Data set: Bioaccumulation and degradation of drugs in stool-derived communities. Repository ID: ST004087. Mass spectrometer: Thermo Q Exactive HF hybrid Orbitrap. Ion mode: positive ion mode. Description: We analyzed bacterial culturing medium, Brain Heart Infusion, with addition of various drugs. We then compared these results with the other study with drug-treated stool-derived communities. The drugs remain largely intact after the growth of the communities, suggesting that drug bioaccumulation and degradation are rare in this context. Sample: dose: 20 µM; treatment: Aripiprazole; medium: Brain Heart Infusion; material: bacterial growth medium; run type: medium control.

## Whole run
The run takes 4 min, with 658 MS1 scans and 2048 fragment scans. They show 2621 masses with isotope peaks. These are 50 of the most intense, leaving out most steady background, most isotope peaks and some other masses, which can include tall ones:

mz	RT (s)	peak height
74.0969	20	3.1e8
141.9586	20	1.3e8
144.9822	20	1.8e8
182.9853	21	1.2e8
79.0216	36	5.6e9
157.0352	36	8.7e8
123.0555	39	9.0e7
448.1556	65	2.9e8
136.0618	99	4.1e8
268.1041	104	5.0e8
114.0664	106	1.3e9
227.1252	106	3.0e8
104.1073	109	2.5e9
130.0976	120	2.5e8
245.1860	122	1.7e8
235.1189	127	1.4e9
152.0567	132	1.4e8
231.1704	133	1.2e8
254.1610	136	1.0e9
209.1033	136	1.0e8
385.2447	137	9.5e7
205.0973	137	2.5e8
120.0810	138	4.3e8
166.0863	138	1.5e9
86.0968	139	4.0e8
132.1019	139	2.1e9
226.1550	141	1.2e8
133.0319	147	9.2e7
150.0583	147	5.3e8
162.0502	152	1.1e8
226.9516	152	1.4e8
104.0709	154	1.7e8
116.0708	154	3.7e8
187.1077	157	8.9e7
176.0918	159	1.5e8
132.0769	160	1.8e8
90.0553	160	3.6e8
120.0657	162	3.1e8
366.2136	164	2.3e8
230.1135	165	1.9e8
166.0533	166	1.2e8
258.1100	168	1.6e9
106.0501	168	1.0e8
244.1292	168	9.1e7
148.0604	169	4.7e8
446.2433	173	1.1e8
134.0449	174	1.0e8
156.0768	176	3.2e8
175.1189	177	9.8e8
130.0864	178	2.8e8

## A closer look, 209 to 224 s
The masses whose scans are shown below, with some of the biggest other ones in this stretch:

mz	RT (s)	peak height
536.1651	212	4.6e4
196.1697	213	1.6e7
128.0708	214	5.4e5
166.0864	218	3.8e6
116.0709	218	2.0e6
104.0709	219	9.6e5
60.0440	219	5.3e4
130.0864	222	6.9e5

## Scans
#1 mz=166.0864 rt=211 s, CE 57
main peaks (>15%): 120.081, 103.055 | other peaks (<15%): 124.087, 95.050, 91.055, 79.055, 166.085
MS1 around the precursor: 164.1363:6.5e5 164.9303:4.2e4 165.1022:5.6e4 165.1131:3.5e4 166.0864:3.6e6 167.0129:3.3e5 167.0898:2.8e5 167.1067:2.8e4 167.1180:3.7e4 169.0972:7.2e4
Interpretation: [M+H]+ of Phenylalanine (C9H11NO2); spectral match. NC(Cc1ccccc1)C(=O)O Regioisomers cannot be ruled out by MS2.
Assigned peaks:
- 166.085 = C9H12NO2+ (precursor)
- 120.081 = C8H10N+ (CH2O2 lost)
- 103.055 = C8H7+ (CH5NO2 lost)
- 95.050 = C6H7O+ (C3H5NO lost)
- 91.055 = C7H7+ (C2H5NO2 lost)
- 79.055 = C6H7+ (C3H5NO2 lost)

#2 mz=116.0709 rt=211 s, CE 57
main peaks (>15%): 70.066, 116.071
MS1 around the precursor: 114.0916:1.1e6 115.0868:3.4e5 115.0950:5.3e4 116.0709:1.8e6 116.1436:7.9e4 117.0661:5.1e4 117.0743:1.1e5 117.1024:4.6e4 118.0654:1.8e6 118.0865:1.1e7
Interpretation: Composition C5H10NO2+; not identified further. (p = 1.00). Likely class: Carboxylic acids and derivatives. May be an in-source fragment.
Assigned peaks:
- 116.071 = C5H10NO2+ (precursor)
- 70.066 = C4H8N+ (CH2O2 lost)

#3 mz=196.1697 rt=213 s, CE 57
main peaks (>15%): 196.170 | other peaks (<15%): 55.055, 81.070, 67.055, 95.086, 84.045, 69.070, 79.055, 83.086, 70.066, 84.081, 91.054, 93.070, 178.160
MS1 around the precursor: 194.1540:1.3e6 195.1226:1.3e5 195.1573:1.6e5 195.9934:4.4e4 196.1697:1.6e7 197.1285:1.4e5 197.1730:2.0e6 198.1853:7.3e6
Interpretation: Ion C12H22NO+, likely [M+H]+ of C12H21NO; structure open. (p = 0.75).
Structure candidates for C12H21NO [M+H]+, most likely first:
- 5-[(E)-oct-1-enyl]pyrrolidin-2-one, CCCCCCC=CC1CCC(=O)N1 (16%)
- not listed (84%)
Assigned peaks:
- 196.170 = C12H22NO+ (precursor)
- 178.160 = C12H20N+ (H2O lost)
- 95.086 = C7H11+ (C5H11NO lost)
- 93.070 = C7H9+ (C5H13NO lost)
- 91.054 = C7H7+
- 84.081 = C5H10N+ (C7H12O lost)
- 84.045 = C4H6NO+ (C8H16 lost)
- 83.086 = C6H11+ (C6H11NO lost)
- 81.070 = C6H9+ (C6H13NO lost)
- 79.055 = C6H7+ (C6H15NO lost)
- 70.066 = C4H8N+ (C8H14O lost)
- 69.070 = C5H9+ (C7H13NO lost)
- 67.055 = C5H7+ (C7H15NO lost)
- 55.055 = C4H7+ (C8H15NO lost)

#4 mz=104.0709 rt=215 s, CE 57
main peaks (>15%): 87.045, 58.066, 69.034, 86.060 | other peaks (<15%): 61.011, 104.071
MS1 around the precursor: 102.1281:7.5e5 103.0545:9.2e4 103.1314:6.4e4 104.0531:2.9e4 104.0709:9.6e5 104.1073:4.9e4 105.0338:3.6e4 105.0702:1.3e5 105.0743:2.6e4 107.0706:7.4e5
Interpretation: Ion C4H10NO2+, likely [M+H]+ of C4H9NO2; structure open. (p = 0.94).
Structure candidates for C4H9NO2 [M+H]+, most likely first:
- gamma-Aminobutyric acid, NCCCC(=O)O (44%)
- not listed (56%)
Assigned peaks:
- 104.071 = C4H10NO2+ (precursor)
- 87.045 = C4H7O2+ (NH3 lost)
- 86.060 = C4H8NO+ (H2O lost)
- 69.034 = C4H5O+ (H2O + NH3 lost)
- 58.066 = C3H8N+ (CH2O2 lost)

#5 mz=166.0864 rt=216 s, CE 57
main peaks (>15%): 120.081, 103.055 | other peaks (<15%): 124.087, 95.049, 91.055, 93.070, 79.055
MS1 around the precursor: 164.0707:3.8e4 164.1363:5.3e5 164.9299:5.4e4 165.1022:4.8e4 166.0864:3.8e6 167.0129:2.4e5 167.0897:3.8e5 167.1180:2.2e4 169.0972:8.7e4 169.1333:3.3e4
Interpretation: [M+H]+, C9H11NO2, NC(Cc1ccccc1)C(=O)O, Phenylalanine [level 2] No standard was run, so an isomer is possible.
Assigned peaks:
- 120.081 = C8H10N+ phenylalanine immonium
- 103.055 = C8H7+ (CH5NO2 lost)
- 95.049 = C6H7O+ (C3H5NO lost)
- 93.070 = C7H9+ (C2H3NO2 lost)
- 91.055 = C7H7+ benzyl/tropylium
- 79.055 = C6H7+ (C3H5NO2 lost)

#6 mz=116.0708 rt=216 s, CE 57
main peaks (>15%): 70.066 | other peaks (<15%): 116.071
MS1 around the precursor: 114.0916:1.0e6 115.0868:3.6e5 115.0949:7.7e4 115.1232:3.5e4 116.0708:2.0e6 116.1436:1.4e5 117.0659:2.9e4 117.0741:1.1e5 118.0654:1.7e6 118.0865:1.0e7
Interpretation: Composition C5H10NO2+; not identified further. (p = 1.00). Likely class: Carboxylic acids and derivatives. May be an in-source fragment.
Assigned peaks:
- 116.071 = C5H10NO2+ (precursor)
- 70.066 = C4H8N+ (CH2O2 lost)

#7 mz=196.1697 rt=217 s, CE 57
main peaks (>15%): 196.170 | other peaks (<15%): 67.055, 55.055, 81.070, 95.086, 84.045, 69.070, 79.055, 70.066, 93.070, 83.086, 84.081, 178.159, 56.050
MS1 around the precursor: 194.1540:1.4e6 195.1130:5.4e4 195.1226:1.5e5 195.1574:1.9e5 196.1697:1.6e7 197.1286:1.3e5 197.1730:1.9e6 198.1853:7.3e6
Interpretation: Ion C12H22NO+, likely [M+H]+ of C12H21NO; structure open. (p = 0.74).
Structure candidates for C12H21NO [M+H]+, most likely first:
- 5-[(E)-oct-1-enyl]pyrrolidin-2-one, CCCCCCC=CC1CCC(=O)N1 (16%)
- not listed (84%)
Assigned peaks:
- 196.170 = C12H22NO+ (precursor)
- 178.159 = C12H20N+ (H2O lost)
- 95.086 = C7H11+ (C5H11NO lost)
- 93.070 = C7H9+ (C5H13NO lost)
- 84.081 = C5H10N+ (C7H12O lost)
- 84.045 = C4H6NO+ (C8H16 lost)
- 83.086 = C6H11+ (C6H11NO lost)
- 81.070 = C6H9+ (C6H13NO lost)
- 79.055 = C6H7+ (C6H15NO lost)
- 70.066 = C4H8N+ (C8H14O lost)
- 69.070 = C5H9+ (C7H13NO lost)
- 67.055 = C5H7+ (C7H15NO lost)
- 56.050 = C3H6N+ (C9H16O lost)
- 55.055 = C4H7+ (C8H15NO lost)

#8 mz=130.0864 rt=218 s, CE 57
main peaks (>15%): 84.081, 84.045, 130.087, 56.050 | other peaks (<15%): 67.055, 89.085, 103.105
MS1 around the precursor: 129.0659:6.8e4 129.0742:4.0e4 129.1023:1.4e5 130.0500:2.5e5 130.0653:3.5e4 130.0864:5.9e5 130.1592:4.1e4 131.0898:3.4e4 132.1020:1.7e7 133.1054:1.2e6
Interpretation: Composition C6H12NO2+; not identified further. (p = 1.00). Likely class: Carboxylic acids and derivatives.
Assigned peaks:
- 130.087 = C6H12NO2+ (precursor)
- 84.081 = C5H10N+ (CH2O2 lost)
- 84.045 = C4H6NO+ (C2H6O lost)
- 67.055 = C5H7+ (CH5NO2 lost)
- 56.050 = C3H6N+ (C3H6O2 lost)

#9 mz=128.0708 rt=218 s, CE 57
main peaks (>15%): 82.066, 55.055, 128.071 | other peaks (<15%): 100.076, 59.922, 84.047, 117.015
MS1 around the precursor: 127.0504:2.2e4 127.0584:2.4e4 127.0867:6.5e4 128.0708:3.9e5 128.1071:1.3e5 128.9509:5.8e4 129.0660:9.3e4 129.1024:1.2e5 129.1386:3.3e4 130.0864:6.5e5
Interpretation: Composition C6H10NO2+; not identified further. (p = 1.00).
Structure candidates, most likely first:
- O=C(O)C1=NCCCC1 as [M+H]+ (31%)
- Isoguvacine, O=C(O)C1=CCNCC1 as [M+H]+ (7%)
- O=C(O)C1CCC(O)CN1 as [M+H-H2O]+ (4%)
- 4-Methylene-proline, C=C1CNC(C(=O)O)C1 as [M+H]+ (4%)
- not listed (54%)
Assigned peaks:
- 128.071 = C6H10NO2+ (precursor)
- 100.076 = C5H10NO+ (CO lost)
- 82.066 = C5H8N+ (CH2O2 lost)
- 55.055 = C4H7+ (C2H3NO2 lost)

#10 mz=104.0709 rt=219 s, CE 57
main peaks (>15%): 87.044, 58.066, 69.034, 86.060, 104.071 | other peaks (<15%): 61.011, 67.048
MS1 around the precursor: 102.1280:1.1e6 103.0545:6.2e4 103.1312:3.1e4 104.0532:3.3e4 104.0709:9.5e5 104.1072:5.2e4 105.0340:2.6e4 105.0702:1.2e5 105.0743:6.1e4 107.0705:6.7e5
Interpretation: Ion C4H10NO2+, likely [M+H]+ of C4H9NO2; structure open. (p = 0.94).
Structure candidates for C4H9NO2 [M+H]+, most likely first:
- gamma-Aminobutyric acid, NCCCC(=O)O (44%)
- not listed (56%)
Assigned peaks:
- 104.071 = C4H10NO2+ (precursor)
- 87.044 = C4H7O2+ (NH3 lost)
- 86.060 = C4H8NO+ (H2O lost)
- 69.034 = C4H5O+ (H2O + NH3 lost)
- 58.066 = C3H8N+ (CH2O2 lost)

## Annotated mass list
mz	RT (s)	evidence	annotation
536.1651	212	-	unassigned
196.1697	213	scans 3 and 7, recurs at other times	probably C12H21NO [M+H]+ (perhaps background, or a peak's tail)
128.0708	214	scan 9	C6H10NO2+
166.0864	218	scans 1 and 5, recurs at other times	putatively Phenylalanine, C9H11NO2 [M+H]+ (perhaps background, or a peak's tail)
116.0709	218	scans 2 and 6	C5H10NO2+
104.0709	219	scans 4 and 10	probably C4H9NO2 [M+H]+
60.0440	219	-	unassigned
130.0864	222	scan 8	C6H12NO2+